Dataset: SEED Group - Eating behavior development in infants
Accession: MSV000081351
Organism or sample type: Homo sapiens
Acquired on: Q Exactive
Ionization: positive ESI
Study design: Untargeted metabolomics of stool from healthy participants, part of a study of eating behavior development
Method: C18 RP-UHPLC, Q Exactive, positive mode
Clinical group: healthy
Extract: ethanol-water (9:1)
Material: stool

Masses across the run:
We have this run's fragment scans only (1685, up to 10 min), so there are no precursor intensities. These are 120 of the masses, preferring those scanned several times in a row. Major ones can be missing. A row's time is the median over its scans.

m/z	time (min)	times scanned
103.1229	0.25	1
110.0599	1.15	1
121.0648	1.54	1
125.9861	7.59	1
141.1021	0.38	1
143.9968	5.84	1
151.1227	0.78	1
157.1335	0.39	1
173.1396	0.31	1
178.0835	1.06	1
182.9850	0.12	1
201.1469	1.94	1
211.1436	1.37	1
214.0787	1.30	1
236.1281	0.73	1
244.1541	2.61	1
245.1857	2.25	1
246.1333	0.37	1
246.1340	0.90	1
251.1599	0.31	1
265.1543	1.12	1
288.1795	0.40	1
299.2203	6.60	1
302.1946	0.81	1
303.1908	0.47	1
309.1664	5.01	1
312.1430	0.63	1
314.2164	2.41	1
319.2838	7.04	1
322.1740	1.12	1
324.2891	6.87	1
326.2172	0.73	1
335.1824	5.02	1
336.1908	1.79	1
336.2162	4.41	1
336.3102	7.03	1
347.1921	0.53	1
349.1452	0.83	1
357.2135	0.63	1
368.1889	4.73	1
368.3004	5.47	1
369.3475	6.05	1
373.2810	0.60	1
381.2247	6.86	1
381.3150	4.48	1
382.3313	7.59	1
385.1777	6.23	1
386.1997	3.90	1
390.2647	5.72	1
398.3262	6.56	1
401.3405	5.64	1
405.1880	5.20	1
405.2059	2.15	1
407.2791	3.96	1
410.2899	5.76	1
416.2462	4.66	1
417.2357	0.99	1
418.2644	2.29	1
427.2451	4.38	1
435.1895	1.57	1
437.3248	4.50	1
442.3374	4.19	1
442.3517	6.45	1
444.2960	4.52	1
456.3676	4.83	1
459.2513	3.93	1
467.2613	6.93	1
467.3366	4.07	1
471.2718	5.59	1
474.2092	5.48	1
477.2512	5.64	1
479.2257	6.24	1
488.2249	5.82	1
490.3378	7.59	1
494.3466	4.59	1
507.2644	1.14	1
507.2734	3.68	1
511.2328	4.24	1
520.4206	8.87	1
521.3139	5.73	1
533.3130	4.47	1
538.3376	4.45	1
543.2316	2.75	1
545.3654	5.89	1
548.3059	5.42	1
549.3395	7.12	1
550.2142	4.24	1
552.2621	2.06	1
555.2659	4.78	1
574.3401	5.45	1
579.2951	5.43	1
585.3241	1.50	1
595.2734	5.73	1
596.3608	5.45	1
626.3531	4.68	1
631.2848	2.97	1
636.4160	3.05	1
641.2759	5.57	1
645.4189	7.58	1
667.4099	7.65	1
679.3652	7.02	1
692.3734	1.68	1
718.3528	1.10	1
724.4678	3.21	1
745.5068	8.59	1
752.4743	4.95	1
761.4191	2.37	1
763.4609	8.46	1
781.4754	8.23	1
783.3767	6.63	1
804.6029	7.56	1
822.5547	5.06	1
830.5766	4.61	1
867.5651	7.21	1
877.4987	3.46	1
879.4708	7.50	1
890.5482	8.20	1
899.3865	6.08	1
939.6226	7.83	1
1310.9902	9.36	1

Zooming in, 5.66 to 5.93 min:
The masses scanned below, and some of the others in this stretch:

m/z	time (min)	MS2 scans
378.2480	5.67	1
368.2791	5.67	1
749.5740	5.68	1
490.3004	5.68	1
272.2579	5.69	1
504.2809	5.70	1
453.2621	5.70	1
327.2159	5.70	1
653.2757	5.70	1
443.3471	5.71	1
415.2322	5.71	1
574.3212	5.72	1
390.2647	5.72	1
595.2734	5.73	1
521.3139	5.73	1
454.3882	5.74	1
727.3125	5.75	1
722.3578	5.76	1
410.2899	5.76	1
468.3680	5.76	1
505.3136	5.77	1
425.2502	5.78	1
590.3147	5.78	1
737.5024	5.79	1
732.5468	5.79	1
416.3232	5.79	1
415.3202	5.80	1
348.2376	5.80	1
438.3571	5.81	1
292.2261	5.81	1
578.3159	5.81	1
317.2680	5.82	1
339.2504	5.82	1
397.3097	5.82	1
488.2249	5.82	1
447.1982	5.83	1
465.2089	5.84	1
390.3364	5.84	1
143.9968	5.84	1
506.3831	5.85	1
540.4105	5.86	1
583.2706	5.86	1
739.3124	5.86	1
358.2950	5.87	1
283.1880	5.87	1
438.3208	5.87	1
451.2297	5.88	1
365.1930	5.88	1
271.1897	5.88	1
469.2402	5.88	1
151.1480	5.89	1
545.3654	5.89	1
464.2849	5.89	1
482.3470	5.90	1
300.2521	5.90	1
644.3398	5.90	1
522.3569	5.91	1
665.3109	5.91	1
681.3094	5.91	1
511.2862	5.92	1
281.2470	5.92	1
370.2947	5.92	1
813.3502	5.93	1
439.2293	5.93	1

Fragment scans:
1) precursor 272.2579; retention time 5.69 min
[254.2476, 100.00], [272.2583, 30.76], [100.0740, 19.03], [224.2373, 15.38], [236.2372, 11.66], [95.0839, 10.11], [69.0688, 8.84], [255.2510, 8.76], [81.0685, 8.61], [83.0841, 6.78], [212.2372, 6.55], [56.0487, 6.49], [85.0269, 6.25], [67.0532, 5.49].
Ion C16H34NO2+, likely [M+H]+ of C16H33NO2; structure open. A better scan would help confirm this. Confidence 0.91.
Peaks:
  m/z 272.2583 C16H34NO2+ (precursor)
  m/z 254.2476 C16H32NO+
  m/z 236.2372 C16H30N+
  m/z 224.2373 C15H30N+
  m/z 212.2372 C14H30N+
  m/z 67.0532 C5H7+
  m/z 56.0487 C3H6N+

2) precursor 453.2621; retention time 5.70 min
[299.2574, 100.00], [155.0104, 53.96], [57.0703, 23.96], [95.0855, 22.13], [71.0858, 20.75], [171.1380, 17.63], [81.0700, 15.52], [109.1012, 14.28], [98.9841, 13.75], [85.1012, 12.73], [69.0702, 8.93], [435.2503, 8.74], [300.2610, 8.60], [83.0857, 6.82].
Tentative composition C21H42O8P+. Confidence 0.70. Likely class: Glycerophospholipids.
Peaks:
  m/z 435.2503 C21H40O7P+
  m/z 299.2574 C18H35O3+
  m/z 171.1380 C10H19O2+
  m/z 155.0104 C3H8O5P+
  m/z 109.1012 C8H13+
  m/z 98.9841 H4O4P+
  m/z 95.0855 C7H11+
  m/z 85.1012 C6H13+
  m/z 83.0857 C6H11+
  m/z 81.0700 C6H9+
  m/z 71.0858 C5H11+
  m/z 69.0702 C5H9+
  m/z 57.0703 C4H9+

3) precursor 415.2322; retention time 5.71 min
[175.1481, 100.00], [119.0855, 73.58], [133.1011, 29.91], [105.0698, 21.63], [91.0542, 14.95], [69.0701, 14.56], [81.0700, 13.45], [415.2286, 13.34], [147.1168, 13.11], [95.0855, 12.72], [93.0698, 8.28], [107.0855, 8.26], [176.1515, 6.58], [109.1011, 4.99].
Ion C21H35O8+, likely [M+H]+ of C21H34O8; structure open. Confidence 0.89.
Possible structures for C21H34O8 [M+H]+ (probability):
  CC(=O)OC(C)C=CC1=C(C)CC(OC2OC(CO)C(O)C(O)C2O)CC1(C)C (in silico), p=0.11
  something else, p=0.89
Peaks:
  m/z 415.2286 C21H35O8+ (precursor)
  m/z 175.1481 C13H19+
  m/z 147.1168 C11H15+
  m/z 133.1011 C10H13+
  m/z 119.0855 C9H11+
  m/z 109.1011 C8H13+
  m/z 107.0855 C8H11+
  m/z 105.0698 C8H9+
  m/z 95.0855 C7H11+
  m/z 93.0698 C7H9+
  m/z 91.0542 C7H7+
  m/z 81.0700 C6H9+
  m/z 69.0701 C5H9+

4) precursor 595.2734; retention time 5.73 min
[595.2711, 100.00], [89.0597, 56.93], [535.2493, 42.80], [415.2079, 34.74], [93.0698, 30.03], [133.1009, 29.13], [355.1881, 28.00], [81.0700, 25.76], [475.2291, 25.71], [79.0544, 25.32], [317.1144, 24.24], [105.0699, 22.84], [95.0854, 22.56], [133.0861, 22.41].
Low-mass fragments fit 133.1009 C10H13+, 133.0861 C6H13O3+, 105.0699 C8H9+, 95.0854 C7H11+, 93.0698 C7H9+, 89.0597 C4H9O2+, 81.0700 C6H9+, 79.0544 C6H7+. Commonly read as 133.0861 (polyethylene glycol unit), 89.0597 (polyethylene glycol unit), though other structures fit. Formula: undetermined. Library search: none.

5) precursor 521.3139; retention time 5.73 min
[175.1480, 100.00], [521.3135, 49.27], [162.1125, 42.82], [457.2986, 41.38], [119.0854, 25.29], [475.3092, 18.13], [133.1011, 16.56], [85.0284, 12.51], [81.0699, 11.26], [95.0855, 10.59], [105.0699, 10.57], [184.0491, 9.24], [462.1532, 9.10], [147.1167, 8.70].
Losses from the precursor: CH2O2 to 475.3092, CH2O2 + H2O to 457.2986. Low-mass fragments fit 162.1125 C7H16NO3+, 147.1167 C11H15+, 133.1011 C10H13+, 119.0854 C9H11+, 105.0699 C8H9+, 95.0855 C7H11+, 85.0284 C4H5O2+, 81.0699 C6H9+. Ranked ion formulas (unconfirmed): C29H46ClN2O4+, score 0.28; C28H46N2O5P+, score 0.09. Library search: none.

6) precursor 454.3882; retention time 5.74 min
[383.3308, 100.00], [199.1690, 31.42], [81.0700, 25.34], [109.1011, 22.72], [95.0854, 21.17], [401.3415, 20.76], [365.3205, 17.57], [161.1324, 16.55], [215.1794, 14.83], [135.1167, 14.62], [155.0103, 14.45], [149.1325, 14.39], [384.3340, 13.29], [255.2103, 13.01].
Ion C27H52NO4+, likely [M+NH4]+ of C27H48O4; structure open. Confidence 0.96. Likely class: Steroids and steroid derivatives.
Peaks:
  m/z 401.3415 C27H45O2+
  m/z 383.3308 C27H43O+
  m/z 365.3205 C27H41+
  m/z 215.1794 C16H23+
  m/z 199.1690 C12H23O2+
  m/z 161.1324 C12H17+
  m/z 149.1325 C11H17+
  m/z 135.1167 C10H15+
  m/z 109.1011 C8H13+
  m/z 95.0854 C7H11+
  m/z 81.0700 C6H9+

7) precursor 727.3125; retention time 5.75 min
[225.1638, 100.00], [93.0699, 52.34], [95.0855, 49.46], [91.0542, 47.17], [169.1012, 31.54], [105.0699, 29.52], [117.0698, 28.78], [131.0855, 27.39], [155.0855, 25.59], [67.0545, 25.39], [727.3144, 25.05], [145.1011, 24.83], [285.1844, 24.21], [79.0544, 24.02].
Ranked ion formulas (unconfirmed): C30H51N2O18+, score 0.88. If C30H51N2O18+: assigned ions: 285.1844 C19H25O2+, 225.1638 C17H21+, 169.1012 C13H13+, 155.0855 C12H11+, 145.1011 C11H13+, 131.0855 C10H11+, 117.0698 C9H9+, 105.0699 C8H9+, 95.0855 C7H11+, 93.0699 C7H9+, 91.0542 C7H7+, 79.0544 C6H7+, 67.0545 C5H7+. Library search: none.

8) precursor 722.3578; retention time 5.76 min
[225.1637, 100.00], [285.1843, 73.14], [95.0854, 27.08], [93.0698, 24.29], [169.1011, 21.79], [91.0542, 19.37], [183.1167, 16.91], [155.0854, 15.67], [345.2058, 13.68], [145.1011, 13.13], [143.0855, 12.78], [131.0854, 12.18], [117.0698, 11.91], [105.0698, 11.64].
Ranked ion formulas (unconfirmed): C33H56NO16+, score 0.76. The first would be C33H52O16 as [M+NH4]+. If C33H56NO16+: assigned product ions: 345.2058 C21H29O4+, 285.1843 C19H25O2+, 225.1637 C17H21+, 183.1167 C14H15+, 169.1011 C13H13+, 155.0854 C12H11+, 145.1011 C11H13+, 143.0855 C11H11+, 131.0854 C10H11+, 117.0698 C9H9+, 105.0698 C8H9+, 95.0854 C7H11+, 93.0698 C7H9+, 91.0542 C7H7+. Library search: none.

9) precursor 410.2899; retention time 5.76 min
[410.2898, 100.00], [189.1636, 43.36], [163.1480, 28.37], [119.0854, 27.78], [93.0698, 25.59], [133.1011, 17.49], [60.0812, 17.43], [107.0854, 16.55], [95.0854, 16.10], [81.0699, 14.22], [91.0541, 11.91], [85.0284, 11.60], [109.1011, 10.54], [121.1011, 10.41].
Ion C23H40NO5+, likely [M+H]+ of C23H39NO5; structure open. Confidence 0.93.
Possible structures for C23H39NO5 [M+H]+ (probability):
  CCC=CCC=CCC=CCCCC(O)CC(=O)OC(CCC(=O)[O-])[N+](C)(C)C (in silico), p=0.06
  something else, p=0.94
Peaks:
  m/z 410.2898 C23H40NO5+ (precursor)
  m/z 189.1636 C14H21+
  m/z 163.1480 C12H19+
  m/z 133.1011 C10H13+
  m/z 119.0854 C9H11+
  m/z 109.1011 C8H13+
  m/z 107.0854 C8H11+
  m/z 95.0854 C7H11+
  m/z 93.0698 C7H9+
  m/z 91.0541 C7H7+
  m/z 85.0284 C4H5O2+
  m/z 81.0699 C6H9+
  m/z 60.0812 C3H10N+

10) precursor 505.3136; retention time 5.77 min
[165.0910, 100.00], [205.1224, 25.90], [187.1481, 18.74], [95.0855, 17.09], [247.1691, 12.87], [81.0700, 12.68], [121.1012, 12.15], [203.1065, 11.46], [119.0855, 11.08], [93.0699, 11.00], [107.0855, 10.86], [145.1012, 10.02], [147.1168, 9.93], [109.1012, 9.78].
Low-mass fragments fit 147.1168 C11H15+, 145.1012 C11H13+, 119.0855 C9H11+, 109.1012 C8H13+, 107.0855 C8H11+, 95.0855 C7H11+, 93.0699 C7H9+, 81.0700 C6H9+. Ranked ion formulas (unconfirmed): C27H46NaO7+, score 0.29. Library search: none.

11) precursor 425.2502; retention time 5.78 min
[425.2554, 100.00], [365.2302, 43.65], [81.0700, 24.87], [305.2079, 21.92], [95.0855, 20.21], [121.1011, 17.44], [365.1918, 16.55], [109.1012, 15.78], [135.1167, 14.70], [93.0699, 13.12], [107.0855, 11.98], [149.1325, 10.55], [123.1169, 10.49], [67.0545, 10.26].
Losses from the precursor: C2H4O2 to 365.2302. Low-mass fragments fit 149.1325 C11H17+, 135.1167 C10H15+, 123.1169 C9H15+, 109.1012 C8H13+, 107.0855 C8H11+, 95.0855 C7H11+, 93.0699 C7H9+, 81.0700 C6H9+, 67.0545 C5H7+. Ranked ion formulas (unconfirmed): C21H38NaO7+, score 0.16. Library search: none.

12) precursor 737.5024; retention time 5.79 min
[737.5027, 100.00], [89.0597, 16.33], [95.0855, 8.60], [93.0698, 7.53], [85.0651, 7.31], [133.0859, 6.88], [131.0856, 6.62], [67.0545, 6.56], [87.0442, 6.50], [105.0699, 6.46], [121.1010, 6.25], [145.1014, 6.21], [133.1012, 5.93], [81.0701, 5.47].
[M+Na]+ of C36H74O13, probably PPG (12), CC(O)COC(C)COC(C)COC(C)COC(C)COC(C)COC(C)COC(C)COC(C)COC(C)COC(C)COC(C)CO. Confidence 0.72. Likely class: Organooxygen compounds. Another ion of the same compound would help confirm this.
Peaks:
  m/z 737.5027 C36H74NaO13+ (precursor)
  m/z 145.1014 C11H13+
  m/z 133.1012 C10H13+
  m/z 133.0859 C6H13O3+
  m/z 131.0856 C10H11+
  m/z 105.0699 C8H9+
  m/z 95.0855 C7H11+
  m/z 93.0698 C7H9+
  m/z 89.0597 C4H9O2+ (piece *COC(C)CO)
  m/z 87.0442 C4H7O2+
  m/z 85.0651 C5H9O+
  m/z 81.0701 C6H9+
  m/z 67.0545 C5H7+

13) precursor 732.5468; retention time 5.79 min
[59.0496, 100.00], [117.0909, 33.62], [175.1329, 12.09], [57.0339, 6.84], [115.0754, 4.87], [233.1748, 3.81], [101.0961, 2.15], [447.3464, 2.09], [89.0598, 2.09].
Elutes with scan 12, and together they fit one molecule, C36H74O13, as [M+Na]+ there and [M+NH4]+ here. C36H74O13, seen as [M+NH4]+; assigned to PPG (12), CC(O)COC(C)COC(C)COC(C)COC(C)COC(C)COC(C)COC(C)COC(C)COC(C)COC(C)COC(C)CO. Confidence 0.95. Likely class: Organooxygen compounds.
Possible structures for C36H74O13 [M+NH4]+ (probability):
  PPG (12), CC(O)COC(C)COC(C)COC(C)COC(C)COC(C)COC(C)COC(C)COC(C)COC(C)COC(C)COC(C)CO, p=0.95
  something else, p=0.05
Peaks:
  m/z 175.1329 C9H19O3+
  m/z 117.0909 C6H13O2+
  m/z 115.0754 C6H11O2+
  m/z 59.0496 C3H7O+
  m/z 57.0339 C3H5O+

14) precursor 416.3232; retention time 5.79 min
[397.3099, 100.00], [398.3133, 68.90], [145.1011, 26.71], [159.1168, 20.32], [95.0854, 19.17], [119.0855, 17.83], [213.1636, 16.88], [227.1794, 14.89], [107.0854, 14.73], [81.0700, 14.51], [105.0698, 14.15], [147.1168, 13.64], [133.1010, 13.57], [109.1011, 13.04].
Tentative composition C27H43O3+. The selected precursor is its M+1 isotope peak. Confidence 0.81.

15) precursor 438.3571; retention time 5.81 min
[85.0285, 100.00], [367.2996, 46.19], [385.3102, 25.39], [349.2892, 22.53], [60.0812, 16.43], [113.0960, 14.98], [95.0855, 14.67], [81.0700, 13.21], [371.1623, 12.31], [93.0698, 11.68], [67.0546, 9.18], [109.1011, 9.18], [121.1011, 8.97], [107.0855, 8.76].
The ion is C26H48NO4+. Confidence 0.93. Likely class: Steroids and steroid derivatives.
Peaks:
  m/z 385.3102 C26H41O2+
  m/z 367.2996 C26H39O+
  m/z 349.2892 C26H37+
  m/z 113.0960 C7H13O+
  m/z 109.1011 C8H13+
  m/z 107.0855 C8H11+
  m/z 95.0855 C7H11+
  m/z 93.0698 C7H9+
  m/z 85.0285 C4H5O2+
  m/z 81.0700 C6H9+
  m/z 67.0546 C5H7+

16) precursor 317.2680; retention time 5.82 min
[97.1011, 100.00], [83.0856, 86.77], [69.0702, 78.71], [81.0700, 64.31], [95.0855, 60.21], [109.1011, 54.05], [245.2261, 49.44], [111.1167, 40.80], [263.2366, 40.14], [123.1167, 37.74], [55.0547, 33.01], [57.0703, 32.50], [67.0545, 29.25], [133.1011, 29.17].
[M+H]+ of C18H36O4; probably 9,10-Dihydroxystearic acid, CCCCCCCCC(O)C(O)CCCCCCCC(=O)O or a near isomer. Confidence 0.83. Likely class: Fatty Acyls.
Peaks:
  m/z 263.2366 C18H31O+
  m/z 245.2261 C18H29+
  m/z 133.1011 C10H13+
  m/z 123.1167 C9H15+
  m/z 111.1167 C8H15+
  m/z 109.1011 C8H13+
  m/z 97.1011 C7H13+
  m/z 95.0855 C7H11+
  m/z 83.0856 C6H11+
  m/z 81.0700 C6H9+
  m/z 69.0702 C5H9+
  m/z 67.0545 C5H7+
  m/z 57.0703 C4H9+
  m/z 55.0547 C4H7+

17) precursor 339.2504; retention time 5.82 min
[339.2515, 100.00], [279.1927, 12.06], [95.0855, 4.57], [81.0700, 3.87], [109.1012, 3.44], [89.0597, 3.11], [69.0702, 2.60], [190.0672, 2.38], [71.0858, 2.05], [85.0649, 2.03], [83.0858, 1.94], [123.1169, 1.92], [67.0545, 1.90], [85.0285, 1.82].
Comes out with scan 16, and together they fit one molecule, C18H36O4, as [M+H]+ there and [M+Na]+ here. That would make the ion C18H36NaO4+.
Peaks:
  m/z 339.2515 C18H36NaO4+ (precursor)
  m/z 279.1927 C15H28NaO3+
  m/z 123.1169 C9H15+
  m/z 109.1012 C8H13+
  m/z 95.0855 C7H11+
  m/z 85.0649 C5H9O+
  m/z 85.0285 C4H5O2+
  m/z 83.0858 C6H11+
  m/z 81.0700 C6H9+
  m/z 71.0858 C5H11+
  m/z 69.0702 C5H9+
  m/z 67.0545 C5H7+

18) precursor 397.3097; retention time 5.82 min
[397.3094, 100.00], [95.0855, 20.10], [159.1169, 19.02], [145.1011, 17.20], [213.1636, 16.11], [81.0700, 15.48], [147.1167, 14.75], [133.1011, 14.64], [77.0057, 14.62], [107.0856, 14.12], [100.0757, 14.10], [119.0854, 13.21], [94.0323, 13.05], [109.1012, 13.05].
The ion is C27H41O2+. Confidence 1.00. Likely class: Steroids and steroid derivatives.
Peaks:
  m/z 397.3094 C27H41O2+ (precursor)
  m/z 213.1636 C16H21+
  m/z 159.1169 C12H15+
  m/z 147.1167 C11H15+
  m/z 145.1011 C11H13+
  m/z 133.1011 C10H13+
  m/z 119.0854 C9H11+
  m/z 109.1012 C8H13+
  m/z 107.0856 C8H11+
  m/z 95.0855 C7H11+
  m/z 81.0700 C6H9+

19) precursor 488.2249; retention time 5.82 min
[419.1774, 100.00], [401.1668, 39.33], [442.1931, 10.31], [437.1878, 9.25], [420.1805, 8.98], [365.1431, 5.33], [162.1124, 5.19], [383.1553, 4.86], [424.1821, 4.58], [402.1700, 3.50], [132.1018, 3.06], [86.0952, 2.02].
Low-mass fragments fit 162.1124 C7H16NO3+. Ranked ion formulas (unconfirmed): C19H39NO11P+, score 0.20. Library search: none.

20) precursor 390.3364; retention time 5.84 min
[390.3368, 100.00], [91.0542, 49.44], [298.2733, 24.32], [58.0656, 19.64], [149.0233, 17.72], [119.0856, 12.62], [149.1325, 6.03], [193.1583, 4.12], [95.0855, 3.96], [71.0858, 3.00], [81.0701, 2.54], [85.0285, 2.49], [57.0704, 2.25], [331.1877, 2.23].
Ion C25H44NO2+, likely [M]+ of C25H44NO2; structure open. Confidence 0.88.
Possible structures for C25H44NO2 [M]+ (probability):
  C[N+](C)(CCCCCCCCCCCCCCCC(=O)O)Cc1ccccc1 (in silico), p=0.17
  COC(=O)CCCCCCCCCCCCCC[N+](C)(C)Cc1ccccc1 (in silico), p=0.04
  something else, p=0.79
Peaks:
  m/z 390.3368 C25H44NO2+ (precursor)
  m/z 298.2733 C18H36NO2+
  m/z 193.1583 C13H21O+
  m/z 149.1325 C11H17+
  m/z 119.0856 C9H11+
  m/z 95.0855 C7H11+
  m/z 91.0542 C7H7+
  m/z 85.0285 C4H5O2+
  m/z 81.0701 C6H9+
  m/z 71.0858 C5H11+
  m/z 58.0656 C3H8N+
  m/z 57.0704 C4H9+

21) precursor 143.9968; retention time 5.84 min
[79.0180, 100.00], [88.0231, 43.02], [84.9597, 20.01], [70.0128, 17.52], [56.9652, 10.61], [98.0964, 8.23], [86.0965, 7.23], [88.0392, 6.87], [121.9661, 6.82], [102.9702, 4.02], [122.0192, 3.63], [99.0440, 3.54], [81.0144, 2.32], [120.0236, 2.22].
Low-mass fragments fit 79.0180 C5H3O+. Formula: undetermined. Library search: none.

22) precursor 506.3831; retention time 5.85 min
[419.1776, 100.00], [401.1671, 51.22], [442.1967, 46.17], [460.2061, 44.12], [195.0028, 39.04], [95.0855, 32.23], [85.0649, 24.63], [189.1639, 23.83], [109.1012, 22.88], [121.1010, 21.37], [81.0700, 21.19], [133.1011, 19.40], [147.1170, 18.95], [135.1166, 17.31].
The ion is C30H52NO5+. Confidence 0.96.
Possible structures for C30H48O5 [M+NH4]+ (probability):
  Asiatic Acid, CC1CCC2(C(=O)O)CCC3(C)C(=CCC4C5(C)CC(O)C(O)C(C)(CO)C5CCC43C)C2C1C, p=0.10
  something else, p=0.90
Peaks:
  m/z 189.1639 C14H21+
  m/z 147.1170 C11H15+
  m/z 135.1166 C10H15+
  m/z 133.1011 C10H13+
  m/z 109.1012 C8H13+
  m/z 95.0855 C7H11+
  m/z 85.0649 C5H9O+
  m/z 81.0700 C6H9+

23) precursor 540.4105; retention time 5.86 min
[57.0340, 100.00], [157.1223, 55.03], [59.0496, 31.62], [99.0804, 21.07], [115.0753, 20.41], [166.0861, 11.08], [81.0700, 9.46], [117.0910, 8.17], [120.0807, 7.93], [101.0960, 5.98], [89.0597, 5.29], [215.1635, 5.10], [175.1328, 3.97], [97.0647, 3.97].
Ion C27H58NO9+, likely [M+NH4]+ of C27H54O9; structure open. Confidence 0.87. Likely class: Organooxygen compounds.
Possible structures for C27H54O9 [M+NH4]+ (probability):
  C=CCOCC(C)OCC(C)OCC(C)OCC(C)OCC(C)OCC(C)OCC(C)OCC(C)O (in silico), p=0.19
  C=CCOC(C)COC(C)COC(C)COC(C)COC(C)COC(C)COC(C)COC(C)CO (in silico), p=0.03
  something else, p=0.78
Peaks:
  m/z 215.1635 C12H23O3+
  m/z 166.0861 C9H12NO2+
  m/z 157.1223 C9H17O2+
  m/z 117.0910 C6H13O2+
  m/z 115.0753 C6H11O2+
  m/z 101.0960 C6H13O+
  m/z 99.0804 C6H11O+
  m/z 89.0597 C4H9O2+
  m/z 81.0700 C6H9+
  m/z 59.0496 C3H7O+
  m/z 57.0340 C3H5O+

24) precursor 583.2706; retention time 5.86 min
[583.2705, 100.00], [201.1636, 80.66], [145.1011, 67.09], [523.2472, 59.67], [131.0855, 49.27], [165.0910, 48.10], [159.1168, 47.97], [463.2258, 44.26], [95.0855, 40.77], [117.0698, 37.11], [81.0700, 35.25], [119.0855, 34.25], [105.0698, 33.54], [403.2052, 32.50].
Tentative composition C27H44NaO12+. Another ion of the same compound would help confirm this. Confidence 0.67.
Peaks:
  m/z 583.2705 C27H44NaO12+ (precursor)
  m/z 201.1636 C15H21+
  m/z 165.0910 C10H13O2+
  m/z 159.1168 C12H15+
  m/z 145.1011 C11H13+
  m/z 131.0855 C10H11+
  m/z 119.0855 C9H11+
  m/z 117.0698 C9H9+
  m/z 105.0698 C8H9+
  m/z 95.0855 C7H11+
  m/z 81.0700 C6H9+

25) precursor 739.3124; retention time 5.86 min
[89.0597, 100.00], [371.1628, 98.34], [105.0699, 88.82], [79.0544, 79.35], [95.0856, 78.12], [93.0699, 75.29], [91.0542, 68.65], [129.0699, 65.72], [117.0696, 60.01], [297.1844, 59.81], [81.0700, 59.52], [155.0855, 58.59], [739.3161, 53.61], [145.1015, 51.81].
Low-mass fragments fit 155.0855 C12H11+, 145.1015 C11H13+, 129.0699 C10H9+, 117.0696 C9H9+, 105.0699 C8H9+, 95.0856 C7H11+, 93.0699 C7H9+, 91.0542 C7H7+, 89.0597 C4H9O2+, 81.0700 C6H9+, 79.0544 C6H7+. Commonly read as 91.0542 (benzyl or tropylium), 89.0597 (polyethylene glycol unit), though other structures fit. Ranked ion formulas (unconfirmed): C43H47O11+, score 0.18. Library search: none.

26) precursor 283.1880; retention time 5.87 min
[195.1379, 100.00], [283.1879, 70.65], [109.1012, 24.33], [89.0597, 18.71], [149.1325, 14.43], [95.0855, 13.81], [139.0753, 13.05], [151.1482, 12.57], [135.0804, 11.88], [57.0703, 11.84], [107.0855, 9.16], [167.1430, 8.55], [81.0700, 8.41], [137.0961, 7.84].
Ion C14H28NaO4+, likely [M+Na]+ of C14H28O4; structure open. A better scan would help confirm this. Confidence 0.74.
Peaks:
  m/z 283.1879 C14H28NaO4+ (precursor)
  m/z 195.1379 C12H19O2+
  m/z 167.1430 C11H19O+
  m/z 151.1482 C11H19+
  m/z 149.1325 C11H17+
  m/z 139.0753 C8H11O2+
  m/z 137.0961 C9H13O+
  m/z 135.0804 C9H11O+
  m/z 109.1012 C8H13+
  m/z 107.0855 C8H11+
  m/z 95.0855 C7H11+
  m/z 81.0700 C6H9+
  m/z 57.0703 C4H9+

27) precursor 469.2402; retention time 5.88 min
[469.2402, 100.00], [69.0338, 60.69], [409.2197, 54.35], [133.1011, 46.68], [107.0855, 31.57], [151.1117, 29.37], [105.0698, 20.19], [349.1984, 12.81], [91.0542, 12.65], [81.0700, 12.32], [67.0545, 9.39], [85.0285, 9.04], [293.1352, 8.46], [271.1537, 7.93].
Ion C22H38NaO9+, likely [M+Na]+ of C22H38O9; structure open. Confidence 0.96.
Peaks:
  m/z 469.2402 C22H38NaO9+ (precursor)
  m/z 409.2197 C20H34NaO7+
  m/z 349.1984 C18H30NaO5+
  m/z 293.1352 C14H22NaO5+
  m/z 271.1537 C14H23O5+
  m/z 151.1117 C10H15O+
  m/z 133.1011 C10H13+
  m/z 107.0855 C8H11+
  m/z 105.0698 C8H9+
  m/z 91.0542 C7H7+
  m/z 85.0285 C4H5O2+
  m/z 81.0700 C6H9+
  m/z 69.0338 C4H5O+
  m/z 67.0545 C5H7+

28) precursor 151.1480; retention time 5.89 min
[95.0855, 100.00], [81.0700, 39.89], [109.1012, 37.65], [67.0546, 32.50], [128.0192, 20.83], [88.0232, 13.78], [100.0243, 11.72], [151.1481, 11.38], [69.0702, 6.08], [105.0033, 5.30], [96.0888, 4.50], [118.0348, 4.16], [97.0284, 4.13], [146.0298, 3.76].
The ion is C11H19+. Confidence 1.00.
Peaks:
  m/z 151.1481 C11H19+ (precursor)
  m/z 109.1012 C8H13+
  m/z 95.0855 C7H11+
  m/z 81.0700 C6H9+
  m/z 69.0702 C5H9+
  m/z 67.0546 C5H7+

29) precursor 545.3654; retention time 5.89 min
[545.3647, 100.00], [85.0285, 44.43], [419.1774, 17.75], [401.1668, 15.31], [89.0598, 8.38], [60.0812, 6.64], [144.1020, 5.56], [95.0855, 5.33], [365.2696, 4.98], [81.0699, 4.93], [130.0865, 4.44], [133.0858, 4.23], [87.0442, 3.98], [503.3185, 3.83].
Appears at about the same time as scan 23, and the two masses fit one molecule, C27H54O9, as [M+NH4]+ there and [M+Na]+ here. From this scan alone: Low-mass fragments fit 144.1020 C7H14NO2+, 133.0858 C6H13O3+, 130.0865 C6H12NO2+, 95.0855 C7H11+, 89.0598 C4H9O2+, 87.0442 C4H7O2+, 85.0285 C4H5O2+, 81.0699 C6H9+, 60.0812 C3H10N+. Commonly read as 89.0598 (polyethylene glycol unit), 85.0285 (the acylcarnitine marker), though other structures fit. Formula: undetermined. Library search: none.

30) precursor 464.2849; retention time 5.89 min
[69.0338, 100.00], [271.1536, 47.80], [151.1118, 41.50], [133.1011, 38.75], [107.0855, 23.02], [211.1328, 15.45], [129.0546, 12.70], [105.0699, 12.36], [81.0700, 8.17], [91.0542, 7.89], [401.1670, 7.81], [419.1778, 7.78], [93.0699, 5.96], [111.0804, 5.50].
Appears at about the same time as scan 27, and together they fit one molecule, C22H38O9, as [M+Na]+ there and [M+NH4]+ here. The ion is then C22H42NO9+.
Peaks:
  m/z 271.1536 C14H23O5+
  m/z 211.1328 C12H19O3+
  m/z 151.1118 C10H15O+
  m/z 133.1011 C10H13+
  m/z 129.0546 C6H9O3+
  m/z 111.0804 C7H11O+
  m/z 107.0855 C8H11+
  m/z 105.0699 C8H9+
  m/z 93.0699 C7H9+
  m/z 91.0542 C7H7+
  m/z 81.0700 C6H9+
  m/z 69.0338 C4H5O+

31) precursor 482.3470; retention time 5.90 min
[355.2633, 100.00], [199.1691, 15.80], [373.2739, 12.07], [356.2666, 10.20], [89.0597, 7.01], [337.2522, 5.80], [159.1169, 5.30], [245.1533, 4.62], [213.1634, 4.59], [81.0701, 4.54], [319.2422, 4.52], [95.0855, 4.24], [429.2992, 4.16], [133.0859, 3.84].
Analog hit: CA Succinoyl AP1 5 | CC(CCC(=O)O)C1CCC2C3C(O)CC4CC(OC(=O)CCC(=O)O)CCC4(C)C3CC(O)C12C | [M+NH4]+ | delta -43.9898 | -CO2. Likely C27H44O6, observed as [M+NH4]+. Suggests a carboxyl group missing. The formula is firmer than the structure.
Peaks:
  m/z 429.2992 C27H41O4+
  m/z 373.2739 C24H37O3+
  m/z 355.2633 C24H35O2+
  m/z 337.2522 C24H33O+
  m/z 319.2422 C24H31+
  m/z 245.1533 C16H21O2+
  m/z 213.1634 C16H21+
  m/z 159.1169 C12H15+
  m/z 95.0855 C7H11+
  m/z 81.0701 C6H9+

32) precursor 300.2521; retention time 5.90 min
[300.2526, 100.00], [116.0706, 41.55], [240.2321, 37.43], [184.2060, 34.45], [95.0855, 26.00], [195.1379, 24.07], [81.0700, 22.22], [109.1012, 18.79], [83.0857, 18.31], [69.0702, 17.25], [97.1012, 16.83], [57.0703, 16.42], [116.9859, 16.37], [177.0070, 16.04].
Tentative composition C17H34NO3+. Confidence 0.80.
Peaks:
  m/z 300.2526 C17H34NO3+ (precursor)
  m/z 240.2321 C15H30NO+
  m/z 184.2060 C12H26N+
  m/z 116.0706 C5H10NO2+
  m/z 109.1012 C8H13+
  m/z 97.1012 C7H13+
  m/z 95.0855 C7H11+
  m/z 83.0857 C6H11+
  m/z 81.0700 C6H9+
  m/z 69.0702 C5H9+
  m/z 57.0703 C4H9+

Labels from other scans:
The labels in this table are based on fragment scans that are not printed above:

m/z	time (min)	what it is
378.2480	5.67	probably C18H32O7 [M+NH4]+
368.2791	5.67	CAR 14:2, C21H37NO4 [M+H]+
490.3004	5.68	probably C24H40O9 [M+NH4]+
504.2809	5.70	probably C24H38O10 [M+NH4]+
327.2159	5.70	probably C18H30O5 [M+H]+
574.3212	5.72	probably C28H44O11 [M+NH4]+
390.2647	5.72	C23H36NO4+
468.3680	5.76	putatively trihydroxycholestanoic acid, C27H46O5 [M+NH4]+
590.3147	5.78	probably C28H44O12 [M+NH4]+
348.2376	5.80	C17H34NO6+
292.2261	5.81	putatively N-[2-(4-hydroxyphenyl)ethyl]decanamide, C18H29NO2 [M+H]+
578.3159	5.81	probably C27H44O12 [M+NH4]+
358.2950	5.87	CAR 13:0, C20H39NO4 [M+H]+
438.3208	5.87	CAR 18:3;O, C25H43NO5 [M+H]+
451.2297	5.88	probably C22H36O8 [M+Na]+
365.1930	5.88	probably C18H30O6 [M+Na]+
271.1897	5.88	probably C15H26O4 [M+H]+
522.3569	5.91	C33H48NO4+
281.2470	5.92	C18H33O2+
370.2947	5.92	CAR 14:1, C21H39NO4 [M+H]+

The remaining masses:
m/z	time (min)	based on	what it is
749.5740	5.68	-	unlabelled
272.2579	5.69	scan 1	probably C16H33NO2 [M+H]+
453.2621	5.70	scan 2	tentatively C21H42O8P+
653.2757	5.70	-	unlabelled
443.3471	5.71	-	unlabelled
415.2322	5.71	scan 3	probably C21H34O8 [M+H]+
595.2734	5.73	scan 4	unlabelled
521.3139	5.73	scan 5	unlabelled
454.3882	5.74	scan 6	probably C27H48O4 [M+NH4]+
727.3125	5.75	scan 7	unlabelled
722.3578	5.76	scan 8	unlabelled
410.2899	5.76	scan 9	probably C23H39NO5 [M+H]+
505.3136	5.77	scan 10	unlabelled
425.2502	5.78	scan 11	unlabelled
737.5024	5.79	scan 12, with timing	probably [M+Na]+ of the molecule that gives 732.5468 (PPG (12)), usually a lab contaminant
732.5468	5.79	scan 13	PPG (12), C36H74O13 [M+NH4]+, usually a lab contaminant
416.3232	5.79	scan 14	perhaps an isotope peak of C27H43O3+
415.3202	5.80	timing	probably [M+H-2H2O]+ of the molecule that gives 468.3680 (putatively trihydroxycholestanoic acid)
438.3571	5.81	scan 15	C26H48NO4+
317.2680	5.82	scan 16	likely 9,10-Dihydroxystearic acid or an isomer, C18H36O4 [M+H]+
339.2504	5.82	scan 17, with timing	probably [M+Na]+ of the molecule that gives 317.2680 (likely 9,10-Dihydroxystearic acid or an isomer)
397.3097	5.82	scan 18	C27H41O2+
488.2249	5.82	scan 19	unlabelled
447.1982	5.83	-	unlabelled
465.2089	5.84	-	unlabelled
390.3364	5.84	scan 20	probably C25H44NO2 [M]+
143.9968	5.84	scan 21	unlabelled
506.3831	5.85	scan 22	C30H52NO5+
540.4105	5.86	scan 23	probably C27H54O9 [M+NH4]+
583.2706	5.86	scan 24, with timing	probably [M+Na]+ of the molecule that gives 578.3159 (C27H44O12)
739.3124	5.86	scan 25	unlabelled
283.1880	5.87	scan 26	probably C14H28O4 [M+Na]+
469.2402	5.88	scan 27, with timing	probably [M+Na]+ of the molecule that gives 464.2849 (C22H38O9)
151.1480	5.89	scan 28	C11H19+
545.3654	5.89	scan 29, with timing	probably [M+Na]+ of the molecule that gives 540.4105 (C27H54O9)
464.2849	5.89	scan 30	probably C22H38O9 [M+NH4]+
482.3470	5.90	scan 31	probably C27H44O6 [M+NH4]+
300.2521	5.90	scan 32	tentatively C17H34NO3+
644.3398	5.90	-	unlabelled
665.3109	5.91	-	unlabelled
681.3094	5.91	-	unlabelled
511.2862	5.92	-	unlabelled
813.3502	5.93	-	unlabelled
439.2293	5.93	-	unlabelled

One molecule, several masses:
- At 5.76 min, 2 masses probably come from one molecule, putatively trihydroxycholestanoic acid (C27H46O5): 468.3680 [M+NH4]+ and 415.3202 [M+H-2H2O]+.
- At 5.79 min, 2 masses probably come from one molecule, PPG (12) (C36H74O13), usually a lab contaminant: 732.5468 [M+NH4]+ and 737.5024 [M+Na]+.
- At 5.81 min, 2 masses probably come from one molecule, C27H44O12: 578.3159 [M+NH4]+ and 583.2706 [M+Na]+.
- At 5.82 min, 2 masses probably come from one molecule, likely 9,10-Dihydroxystearic acid or an isomer (C18H36O4): 317.2680 [M+H]+ and 339.2504 [M+Na]+.
- At 5.86 min, 2 masses probably come from one molecule, C27H54O9: 540.4105 [M+NH4]+ and 545.3654 [M+Na]+.
- At 5.89 min, 2 masses probably come from one molecule, C22H38O9: 464.2849 [M+NH4]+ and 469.2402 [M+Na]+.